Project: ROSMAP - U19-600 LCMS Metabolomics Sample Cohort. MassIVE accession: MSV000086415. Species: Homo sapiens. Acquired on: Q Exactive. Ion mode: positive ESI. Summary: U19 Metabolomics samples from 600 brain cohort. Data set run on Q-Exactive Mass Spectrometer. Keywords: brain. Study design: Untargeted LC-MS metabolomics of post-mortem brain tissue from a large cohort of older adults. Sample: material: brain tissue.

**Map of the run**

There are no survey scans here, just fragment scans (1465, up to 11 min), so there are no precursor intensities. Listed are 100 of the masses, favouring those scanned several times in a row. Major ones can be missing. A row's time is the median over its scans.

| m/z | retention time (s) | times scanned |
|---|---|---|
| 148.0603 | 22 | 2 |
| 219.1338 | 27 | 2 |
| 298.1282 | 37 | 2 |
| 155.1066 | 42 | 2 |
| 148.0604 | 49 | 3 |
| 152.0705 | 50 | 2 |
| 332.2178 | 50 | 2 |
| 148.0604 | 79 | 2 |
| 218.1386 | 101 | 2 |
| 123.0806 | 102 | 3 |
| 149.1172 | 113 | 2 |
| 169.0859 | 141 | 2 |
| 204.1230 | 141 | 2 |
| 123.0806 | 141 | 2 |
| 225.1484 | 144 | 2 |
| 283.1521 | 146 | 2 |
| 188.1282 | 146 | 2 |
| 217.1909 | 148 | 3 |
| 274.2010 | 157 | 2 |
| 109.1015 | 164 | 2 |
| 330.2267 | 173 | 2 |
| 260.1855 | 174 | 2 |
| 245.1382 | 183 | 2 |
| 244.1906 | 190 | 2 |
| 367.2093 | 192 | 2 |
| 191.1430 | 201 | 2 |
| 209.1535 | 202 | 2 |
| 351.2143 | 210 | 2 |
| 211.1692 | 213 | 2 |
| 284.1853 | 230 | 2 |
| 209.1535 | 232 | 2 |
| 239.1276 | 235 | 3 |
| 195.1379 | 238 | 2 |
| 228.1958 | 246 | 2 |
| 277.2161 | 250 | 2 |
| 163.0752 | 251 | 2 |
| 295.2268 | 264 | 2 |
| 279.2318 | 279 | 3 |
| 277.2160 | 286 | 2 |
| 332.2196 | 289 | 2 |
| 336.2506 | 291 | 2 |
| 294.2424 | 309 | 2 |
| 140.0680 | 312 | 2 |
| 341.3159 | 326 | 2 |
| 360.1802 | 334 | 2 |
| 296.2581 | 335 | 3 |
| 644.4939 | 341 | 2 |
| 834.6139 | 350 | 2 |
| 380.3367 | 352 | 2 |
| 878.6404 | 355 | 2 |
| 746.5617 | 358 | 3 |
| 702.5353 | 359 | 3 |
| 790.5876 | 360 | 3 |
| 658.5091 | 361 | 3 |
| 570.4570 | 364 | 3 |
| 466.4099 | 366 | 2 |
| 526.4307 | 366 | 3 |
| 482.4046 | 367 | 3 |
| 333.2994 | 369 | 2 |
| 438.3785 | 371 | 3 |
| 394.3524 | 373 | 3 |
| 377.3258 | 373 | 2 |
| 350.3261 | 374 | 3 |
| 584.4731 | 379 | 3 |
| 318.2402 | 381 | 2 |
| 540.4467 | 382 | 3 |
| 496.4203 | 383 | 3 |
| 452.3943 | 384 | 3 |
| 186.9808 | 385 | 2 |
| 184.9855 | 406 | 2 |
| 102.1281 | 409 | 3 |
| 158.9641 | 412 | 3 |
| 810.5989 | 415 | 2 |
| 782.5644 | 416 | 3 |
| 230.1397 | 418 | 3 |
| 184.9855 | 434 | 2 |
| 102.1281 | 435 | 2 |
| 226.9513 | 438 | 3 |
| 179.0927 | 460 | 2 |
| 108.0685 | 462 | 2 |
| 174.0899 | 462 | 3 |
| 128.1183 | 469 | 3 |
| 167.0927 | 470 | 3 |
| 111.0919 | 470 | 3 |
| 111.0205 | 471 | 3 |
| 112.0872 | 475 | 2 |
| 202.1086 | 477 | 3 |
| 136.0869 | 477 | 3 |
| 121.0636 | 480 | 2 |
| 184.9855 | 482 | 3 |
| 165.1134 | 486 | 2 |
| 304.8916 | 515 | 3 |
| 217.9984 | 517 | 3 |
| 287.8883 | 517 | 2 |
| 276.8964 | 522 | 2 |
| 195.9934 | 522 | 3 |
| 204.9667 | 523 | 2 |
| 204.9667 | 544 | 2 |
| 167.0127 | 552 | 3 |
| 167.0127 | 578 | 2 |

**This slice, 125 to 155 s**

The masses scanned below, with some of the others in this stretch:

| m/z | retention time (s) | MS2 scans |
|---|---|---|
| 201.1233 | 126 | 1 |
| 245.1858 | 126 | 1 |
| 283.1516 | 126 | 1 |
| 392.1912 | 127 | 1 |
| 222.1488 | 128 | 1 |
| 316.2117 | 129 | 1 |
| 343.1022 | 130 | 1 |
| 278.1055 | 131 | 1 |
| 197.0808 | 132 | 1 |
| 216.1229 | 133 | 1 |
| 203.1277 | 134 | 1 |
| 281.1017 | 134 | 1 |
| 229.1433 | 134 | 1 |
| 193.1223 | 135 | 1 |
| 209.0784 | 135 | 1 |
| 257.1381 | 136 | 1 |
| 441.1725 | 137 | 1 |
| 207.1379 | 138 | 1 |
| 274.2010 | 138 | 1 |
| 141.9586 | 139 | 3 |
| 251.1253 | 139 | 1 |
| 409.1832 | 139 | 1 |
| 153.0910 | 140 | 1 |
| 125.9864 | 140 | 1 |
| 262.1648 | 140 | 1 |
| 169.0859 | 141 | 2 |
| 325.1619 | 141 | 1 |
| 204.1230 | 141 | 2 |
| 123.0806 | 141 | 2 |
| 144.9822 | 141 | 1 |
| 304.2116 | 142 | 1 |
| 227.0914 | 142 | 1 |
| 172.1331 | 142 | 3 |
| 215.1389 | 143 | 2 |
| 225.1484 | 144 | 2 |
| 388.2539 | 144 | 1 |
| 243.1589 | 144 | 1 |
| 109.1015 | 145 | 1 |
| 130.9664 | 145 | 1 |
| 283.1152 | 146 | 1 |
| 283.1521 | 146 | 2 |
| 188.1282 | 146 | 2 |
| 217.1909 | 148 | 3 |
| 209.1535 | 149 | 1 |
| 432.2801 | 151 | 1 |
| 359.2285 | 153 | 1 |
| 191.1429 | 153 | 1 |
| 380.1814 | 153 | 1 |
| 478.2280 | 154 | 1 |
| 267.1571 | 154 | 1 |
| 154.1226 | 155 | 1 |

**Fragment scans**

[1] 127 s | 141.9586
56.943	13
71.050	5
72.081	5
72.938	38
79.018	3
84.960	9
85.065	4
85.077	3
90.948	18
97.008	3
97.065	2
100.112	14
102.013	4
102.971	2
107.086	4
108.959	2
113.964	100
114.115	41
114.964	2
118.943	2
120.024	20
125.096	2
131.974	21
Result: Reads as inorganic or metal-containing ion.

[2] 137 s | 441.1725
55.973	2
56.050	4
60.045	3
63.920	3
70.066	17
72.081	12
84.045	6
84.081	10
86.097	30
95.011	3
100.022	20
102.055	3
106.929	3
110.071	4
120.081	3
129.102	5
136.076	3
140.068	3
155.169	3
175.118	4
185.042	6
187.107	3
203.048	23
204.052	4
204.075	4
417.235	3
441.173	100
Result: By mass alone: 136.076 C8H10NO+, 129.102 C6H13N2O+, 120.081 C8H10N+, 110.071 C5H8N3+, 102.055 C4H8NO2+, 86.097 C5H12N+, 84.081 C5H10N+, 84.045 C4H6NO+, 72.081 C4H10N+.

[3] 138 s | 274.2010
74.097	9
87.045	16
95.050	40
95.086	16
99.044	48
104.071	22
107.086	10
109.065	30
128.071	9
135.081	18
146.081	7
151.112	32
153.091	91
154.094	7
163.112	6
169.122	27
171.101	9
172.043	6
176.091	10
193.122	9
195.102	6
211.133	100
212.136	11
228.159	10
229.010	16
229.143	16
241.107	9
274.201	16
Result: Best ion formula, uncertain: C14H28NO4+.
Peak assignments: m/z 87.045 C4H7O2+; m/z 95.050 C6H7O+; m/z 95.086 C7H11+; m/z 99.044 C5H7O2+; m/z 107.086 C8H11+; m/z 109.065 C7H9O+; m/z 135.081 C9H11O+; m/z 163.112 C11H15O+; m/z 169.122 C10H17O2+; m/z 171.101 C9H15O3+; m/z 176.091 C7H14NO4+ (C7H14 lost); m/z 193.122 C12H17O2+; m/z 211.133 C12H19O3+; m/z 228.159 C12H22NO3+ (C2H6O lost); m/z 229.143 C12H21O4+ (C2H7N lost); m/z 274.201 precursor

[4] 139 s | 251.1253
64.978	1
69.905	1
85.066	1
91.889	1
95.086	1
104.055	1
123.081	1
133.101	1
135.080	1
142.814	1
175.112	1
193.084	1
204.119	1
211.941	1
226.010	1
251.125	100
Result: Best ion formula, uncertain: C12H20NaO4+. This scan alone may not settle the call.
Peak assignments: m/z 85.066 C5H9O+; m/z 95.086 C7H11+; m/z 123.081 C8H11O+; m/z 133.101 C10H13+; m/z 135.080 C9H11O+; m/z 175.112 C12H15O+; m/z 193.084 C9H14NaO3+ (C3H6O lost); m/z 251.125 precursor

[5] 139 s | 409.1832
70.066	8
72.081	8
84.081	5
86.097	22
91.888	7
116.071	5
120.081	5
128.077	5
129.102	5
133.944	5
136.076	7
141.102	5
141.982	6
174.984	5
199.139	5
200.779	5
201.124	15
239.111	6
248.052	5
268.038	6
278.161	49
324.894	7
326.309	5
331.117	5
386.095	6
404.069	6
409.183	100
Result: By mass alone: 141.102 C7H13N2O+, 136.076 C8H10NO+, 129.102 C6H13N2O+, 120.081 C8H10N+, 116.071 C5H10NO2+, 86.097 C5H12N+.

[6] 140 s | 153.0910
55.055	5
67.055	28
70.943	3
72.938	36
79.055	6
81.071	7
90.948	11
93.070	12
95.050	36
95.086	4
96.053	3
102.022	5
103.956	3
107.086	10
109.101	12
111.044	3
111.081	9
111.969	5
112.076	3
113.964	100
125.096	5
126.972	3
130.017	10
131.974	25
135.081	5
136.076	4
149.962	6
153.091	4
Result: The ion is C9H13O2+. Possibly formed in the source. Some main peaks are unassigned, so the spectrum may be mixed.

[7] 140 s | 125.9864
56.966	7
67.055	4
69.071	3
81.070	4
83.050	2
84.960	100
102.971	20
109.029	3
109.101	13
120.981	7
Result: Likely calcium adduct ion: CaC3H4NO2+.

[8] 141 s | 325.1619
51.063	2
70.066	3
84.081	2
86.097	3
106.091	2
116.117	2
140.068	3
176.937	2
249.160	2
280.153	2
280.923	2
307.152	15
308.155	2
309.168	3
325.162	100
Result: Neutral losses: H2O to 307.152. By mass alone: 86.097 C5H12N+, 84.081 C5H10N+, 70.066 C4H8N+.

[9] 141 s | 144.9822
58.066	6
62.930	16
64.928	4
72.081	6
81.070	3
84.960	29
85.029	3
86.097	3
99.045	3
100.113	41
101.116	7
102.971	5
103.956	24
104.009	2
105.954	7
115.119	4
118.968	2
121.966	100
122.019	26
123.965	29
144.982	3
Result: Reads as inorganic or metal-containing ion.

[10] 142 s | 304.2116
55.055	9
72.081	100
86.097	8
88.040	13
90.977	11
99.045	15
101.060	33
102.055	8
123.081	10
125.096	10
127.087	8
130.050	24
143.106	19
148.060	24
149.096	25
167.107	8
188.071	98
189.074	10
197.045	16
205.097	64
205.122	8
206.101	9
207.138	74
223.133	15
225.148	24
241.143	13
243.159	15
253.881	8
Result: Best ion formula, uncertain: C15H30NO5+. This scan alone may not settle the call.
Peak assignments: m/z 55.055 C4H7+; m/z 99.045 C5H7O2+; m/z 101.060 C5H9O2+; m/z 123.081 C8H11O+; m/z 125.096 C8H13O+; m/z 143.106 C8H15O2+; m/z 149.096 C10H13O+; m/z 167.107 C10H15O2+; m/z 205.122 C13H17O2+; m/z 207.138 C13H19O2+; m/z 223.133 C13H19O3+; m/z 225.148 C13H21O3+; m/z 241.143 C13H21O4+; m/z 243.159 C13H23O4+ (C2H7NO lost)

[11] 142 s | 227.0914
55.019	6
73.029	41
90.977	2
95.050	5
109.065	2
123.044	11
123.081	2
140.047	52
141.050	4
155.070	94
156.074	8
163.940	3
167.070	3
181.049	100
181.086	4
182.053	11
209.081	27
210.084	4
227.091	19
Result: Likely COc1cc(C(=O)CCO)cc(OC)c1O (C11H14O5, [M+H]+).
Peak assignments: m/z 55.019 C3H3O+; m/z 73.029 C3H5O2+; m/z 95.050 C6H7O+; m/z 123.044 C7H7O2+; m/z 140.047 C7H8O3+•; m/z 155.070 C8H11O3+ (*c1cc(OC)c(O)c(OC)c1); m/z 181.049 C9H9O4+ (C2H6O lost); m/z 181.086 C10H13O3+ (CH2O2 lost); m/z 209.081 C11H13O4+ (H2O lost); m/z 227.091 precursor
Structure candidates for C11H14O5 [M+H]+, most likely first: COc1cc(C(=O)CCO)cc(OC)c1O (73%); not listed (27%)

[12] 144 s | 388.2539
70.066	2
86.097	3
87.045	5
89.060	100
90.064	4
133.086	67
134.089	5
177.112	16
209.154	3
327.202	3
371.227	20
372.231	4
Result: Likely Octaethylene glycol, OCCOCCOCCOCCOCCOCCOCCOCCO (C16H34O9, [M+NH4]+).
Peak assignments: m/z 87.045 C4H7O2+; m/z 89.060 C4H9O2+ (*CCOCCO); m/z 133.086 C6H13O3+ (*CCOCCOCCO); m/z 177.112 C8H17O4+ (*CCOCCOCCOCCO); m/z 371.227 C16H35O9+ (NH3 lost)
Structure candidates for C16H34O9 [M+NH4]+, most likely first: Octaethylene glycol, OCCOCCOCCOCCOCCOCCOCCOCCO (89%); not listed (11%)

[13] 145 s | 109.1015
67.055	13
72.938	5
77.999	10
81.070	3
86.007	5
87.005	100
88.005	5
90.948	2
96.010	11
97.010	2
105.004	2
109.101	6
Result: The ion is C8H13+. This scan alone may not settle the call. Some main peaks are unassigned, so the spectrum may be mixed.

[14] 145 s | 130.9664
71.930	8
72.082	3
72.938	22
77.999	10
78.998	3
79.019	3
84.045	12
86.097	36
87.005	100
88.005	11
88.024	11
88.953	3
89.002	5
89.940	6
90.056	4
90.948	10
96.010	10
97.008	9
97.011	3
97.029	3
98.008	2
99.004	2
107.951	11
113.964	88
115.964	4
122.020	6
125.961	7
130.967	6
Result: Likely iron adduct ion: FeC2H5NO2+. This scan alone may not settle the call.

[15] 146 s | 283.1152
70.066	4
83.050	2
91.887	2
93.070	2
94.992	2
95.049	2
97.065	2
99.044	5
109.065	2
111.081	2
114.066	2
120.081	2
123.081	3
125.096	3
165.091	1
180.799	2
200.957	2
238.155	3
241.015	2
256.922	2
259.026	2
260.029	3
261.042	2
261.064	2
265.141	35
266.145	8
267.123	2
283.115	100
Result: By mass alone: 125.096 C8H13O+, 123.081 C8H11O+, 120.081 C8H10N+, 114.066 C4H8N3O+, 111.081 C7H11O+, 109.065 C7H9O+, 99.044 C5H7O2+, 95.049 C6H7O+, 93.070 C7H9+.

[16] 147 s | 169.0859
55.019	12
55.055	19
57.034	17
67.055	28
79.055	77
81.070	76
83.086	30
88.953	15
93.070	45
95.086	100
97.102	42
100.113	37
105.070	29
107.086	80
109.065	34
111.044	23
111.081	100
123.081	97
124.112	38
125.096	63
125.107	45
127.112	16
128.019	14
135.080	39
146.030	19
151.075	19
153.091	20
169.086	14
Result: C9H13O3+; most likely C9H12O3 as [M+H]+. No structure assigned.
Peak assignments: m/z 55.019 C3H3O+; m/z 55.055 C4H7+; m/z 57.034 C3H5O+; m/z 67.055 C5H7+; m/z 79.055 C6H7+ (C3H6O3 lost); m/z 81.070 C6H9+ (C3H4O3 lost); m/z 83.086 C6H11+ (C3H2O3 lost); m/z 93.070 C7H9+ (C2H4O3 lost); m/z 95.086 C7H11+ (C2H2O3 lost); m/z 97.102 C7H13+ (C2O3 lost); m/z 105.070 C8H9+ (CH2O2 + H2O lost); m/z 107.086 C8H11+ (CH2O3 lost); m/z 109.065 C7H9O+ (C2H4O2 lost); m/z 111.044 C6H7O2+ (C3H6O lost); m/z 111.081 C7H11O+ (C2H2O2 lost); m/z 123.081 C8H11O+ (CH2O2 lost); m/z 125.096 C8H13O+ (CO2 lost); m/z 151.075 C9H11O2+ (H2O lost); m/z 169.086 precursor

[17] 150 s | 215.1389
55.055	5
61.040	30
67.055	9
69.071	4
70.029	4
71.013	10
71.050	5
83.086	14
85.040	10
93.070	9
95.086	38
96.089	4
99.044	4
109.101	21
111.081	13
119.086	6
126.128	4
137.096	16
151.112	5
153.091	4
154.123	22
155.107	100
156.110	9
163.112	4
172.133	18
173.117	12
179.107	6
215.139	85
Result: Tentatively Dethiobiotin, CC1NC(=O)NC1CCCCCC(=O)O (C10H18N2O3, [M+H]+).
Peak assignments: m/z 55.055 C4H7+; m/z 67.055 C5H7+; m/z 71.013 C3H3O2+; m/z 71.050 C4H7O+; m/z 83.086 C6H11+; m/z 85.040 C3H5N2O+; m/z 93.070 C7H9+; m/z 95.086 C7H11+; m/z 99.044 C5H7O2+; m/z 109.101 C8H13+; m/z 111.081 C7H11O+; m/z 119.086 C9H11+; m/z 126.128 C8H16N+ (C2H3NO3 lost); m/z 137.096 C9H13O+ (CH6N2O2 lost); m/z 154.123 C9H16NO+ (CH3NO2 lost); m/z 155.107 C9H15O2+ (CH4N2O lost); m/z 172.133 C9H18NO2+ (HNCO lost); m/z 173.117 C9H17O3+ (CH2N2 lost); m/z 215.139 precursor
Structure candidates for C10H18N2O3 [M+H]+, most likely first: Dethiobiotin, CC1NC(=O)NC1CCCCCC(=O)O (58%); not listed (42%)

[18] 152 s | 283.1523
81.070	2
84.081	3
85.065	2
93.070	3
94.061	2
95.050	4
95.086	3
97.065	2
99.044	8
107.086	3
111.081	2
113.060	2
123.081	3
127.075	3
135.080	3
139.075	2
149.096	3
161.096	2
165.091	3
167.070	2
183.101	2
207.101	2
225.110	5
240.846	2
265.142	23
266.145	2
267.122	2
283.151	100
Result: Neutral losses: H2O to 265.142. By mass alone: 149.096 C10H13O+, 127.075 C7H11O2+, 123.081 C8H11O+, 113.060 C6H9O2+, 111.081 C7H11O+, 107.086 C8H11+, 99.044 C5H7O2+, 97.065 C6H9O+, 95.086 C7H11+, 93.070 C7H9+, 85.065 C5H9O+.

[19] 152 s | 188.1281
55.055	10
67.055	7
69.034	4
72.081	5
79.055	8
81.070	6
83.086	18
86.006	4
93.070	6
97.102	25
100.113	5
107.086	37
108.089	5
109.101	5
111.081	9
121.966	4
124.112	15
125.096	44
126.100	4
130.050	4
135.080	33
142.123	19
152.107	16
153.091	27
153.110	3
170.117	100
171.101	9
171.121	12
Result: Tentatively 9-amino-9-oxononanoic acid, NC(=O)CCCCCCCC(=O)O (C9H17NO3, [M+H]+).
Peak assignments: m/z 55.055 C4H7+; m/z 67.055 C5H7+; m/z 69.034 C4H5O+; m/z 72.081 C4H10N+; m/z 79.055 C6H7+; m/z 81.070 C6H9+; m/z 83.086 C6H11+; m/z 93.070 C7H9+; m/z 97.102 C7H13+ (C2H5NO3 lost); m/z 100.113 C6H14N+ (C3H4O3 lost); m/z 107.086 C8H11+; m/z 109.101 C8H13+ (CH5NO3 lost); m/z 111.081 C7H11O+ (C2H7NO2 lost); m/z 124.112 C8H14N+ (CH2O2 + H2O lost); m/z 125.096 C8H13O+ (CH5NO2 lost); m/z 135.080 C9H11O+ (2 H2O + NH3 lost); m/z 142.123 C8H16NO+ (CH2O2 lost); m/z 152.107 C9H14NO+ (2 H2O lost); m/z 153.091 C9H13O2+ (H2O + NH3 lost); m/z 170.117 C9H16NO2+ (H2O lost); m/z 171.101 C9H15O3+ (NH3 lost)
Structure candidates for C9H17NO3 [M+H]+, most likely first: 9-amino-9-oxononanoic acid, NC(=O)CCCCCCCC(=O)O (51%); 8-amino-7-oxononanoic acid, CC(N)C(=O)CCCCCC(=O)O (7%); 8-amino-2-methyl-8-oxooctanoic acid, CC(CCCCCC(N)=O)C(=O)O (5%); not listed (37%)

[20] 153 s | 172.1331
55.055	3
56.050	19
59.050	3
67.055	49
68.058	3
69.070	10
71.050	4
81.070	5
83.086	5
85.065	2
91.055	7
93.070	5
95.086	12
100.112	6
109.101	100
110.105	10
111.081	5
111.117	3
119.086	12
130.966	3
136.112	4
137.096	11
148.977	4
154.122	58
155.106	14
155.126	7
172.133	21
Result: C9H18NO2+; most likely C9H17NO2 as [M+H]+. No structure assigned.
Peak assignments: m/z 56.050 C3H6N+; m/z 67.055 C5H7+; m/z 69.070 C5H9+; m/z 81.070 C6H9+ (C3H9NO2 lost); m/z 83.086 C6H11+ (C3H7NO2 lost); m/z 91.055 C7H7+; m/z 93.070 C7H9+; m/z 95.086 C7H11+ (C2H7NO2 lost); m/z 100.112 C6H14N+ (C3H4O2 lost); m/z 109.101 C8H13+ (CH5NO2 lost); m/z 111.081 C7H11O+ (C2H7NO lost); m/z 119.086 C9H11+ (2 H2O + NH3 lost); m/z 136.112 C9H14N+ (2 H2O lost); m/z 137.096 C9H13O+ (H2O + NH3 lost); m/z 154.122 C9H16NO+ (H2O lost); m/z 155.106 C9H15O2+ (NH3 lost); m/z 172.133 precursor

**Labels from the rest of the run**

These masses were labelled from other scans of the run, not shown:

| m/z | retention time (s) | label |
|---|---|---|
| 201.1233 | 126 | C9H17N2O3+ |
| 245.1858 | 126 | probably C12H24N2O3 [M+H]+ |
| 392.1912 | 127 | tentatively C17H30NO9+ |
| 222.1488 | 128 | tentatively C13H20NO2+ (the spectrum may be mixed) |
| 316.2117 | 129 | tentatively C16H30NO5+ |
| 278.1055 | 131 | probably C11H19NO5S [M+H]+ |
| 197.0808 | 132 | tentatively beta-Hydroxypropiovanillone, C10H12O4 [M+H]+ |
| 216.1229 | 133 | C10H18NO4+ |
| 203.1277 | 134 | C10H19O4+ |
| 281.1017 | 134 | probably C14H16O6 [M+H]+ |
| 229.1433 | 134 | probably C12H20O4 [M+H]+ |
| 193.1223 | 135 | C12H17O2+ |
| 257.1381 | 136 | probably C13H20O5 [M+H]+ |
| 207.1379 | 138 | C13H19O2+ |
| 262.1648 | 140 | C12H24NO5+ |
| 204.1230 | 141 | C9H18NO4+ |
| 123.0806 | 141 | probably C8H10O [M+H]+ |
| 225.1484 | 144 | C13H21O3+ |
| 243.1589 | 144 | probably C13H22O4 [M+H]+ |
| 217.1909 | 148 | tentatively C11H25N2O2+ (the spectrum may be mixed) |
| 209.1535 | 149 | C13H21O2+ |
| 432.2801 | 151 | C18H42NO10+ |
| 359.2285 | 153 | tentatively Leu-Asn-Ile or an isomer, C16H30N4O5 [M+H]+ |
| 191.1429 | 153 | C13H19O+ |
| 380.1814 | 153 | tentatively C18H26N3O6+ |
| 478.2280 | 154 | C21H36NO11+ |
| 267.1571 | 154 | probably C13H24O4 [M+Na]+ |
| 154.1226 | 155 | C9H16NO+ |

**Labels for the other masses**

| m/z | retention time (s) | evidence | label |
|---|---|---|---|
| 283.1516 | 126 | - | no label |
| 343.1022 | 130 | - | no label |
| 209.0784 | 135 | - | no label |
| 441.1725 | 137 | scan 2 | no label |
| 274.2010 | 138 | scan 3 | tentatively C14H28NO4+ |
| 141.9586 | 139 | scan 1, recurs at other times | probably an inorganic or metal-containing ion (perhaps background, or a peak's tail) |
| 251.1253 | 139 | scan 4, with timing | probably [M+Na]+ of the molecule that gives 229.1433 (C12H20O4) |
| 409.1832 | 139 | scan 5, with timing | probably [M+K]+ of the molecule that gives 388.2539 (likely Octaethylene glycol), usually a lab contaminant |
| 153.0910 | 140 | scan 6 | probably C9H13O2+ (the spectrum may be mixed) |
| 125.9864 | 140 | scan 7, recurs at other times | probably a calcium adduct ion (perhaps background, or a peak's tail) |
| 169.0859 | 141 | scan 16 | probably C9H12O3 [M+H]+ |
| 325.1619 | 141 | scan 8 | no label |
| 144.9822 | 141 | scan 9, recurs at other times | probably an inorganic or metal-containing ion (perhaps background, or a peak's tail) |
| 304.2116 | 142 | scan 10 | tentatively C15H30NO5+ |
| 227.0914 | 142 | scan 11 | likely COc1cc(C(=O)CCO)cc(OC)c1O, C11H14O5 [M+H]+ |
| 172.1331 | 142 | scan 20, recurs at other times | probably C9H17NO2 [M+H]+ (perhaps background, or a peak's tail) |
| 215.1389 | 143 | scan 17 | tentatively Dethiobiotin, C10H18N2O3 [M+H]+ |
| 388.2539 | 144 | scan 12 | likely Octaethylene glycol, C16H34O9 [M+NH4]+, usually a lab contaminant |
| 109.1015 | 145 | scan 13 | probably C8H13+ (the spectrum may be mixed) |
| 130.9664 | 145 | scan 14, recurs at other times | probably an iron adduct ion (perhaps background, or a peak's tail) |
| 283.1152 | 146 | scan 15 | no label |
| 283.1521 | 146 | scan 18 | no label |
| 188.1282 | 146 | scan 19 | tentatively 9-amino-9-oxononanoic acid, C9H17NO3 [M+H]+ |

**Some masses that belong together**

- At 134 s, 2 masses probably come from one molecule, C12H20O4: 229.1433 [M+H]+ and 251.1253 [M+Na]+.
- At 144 s, 2 masses probably come from one molecule, likely Octaethylene glycol (C16H34O9), usually a lab contaminant: 388.2539 [M+NH4]+ and 409.1832 [M+K]+.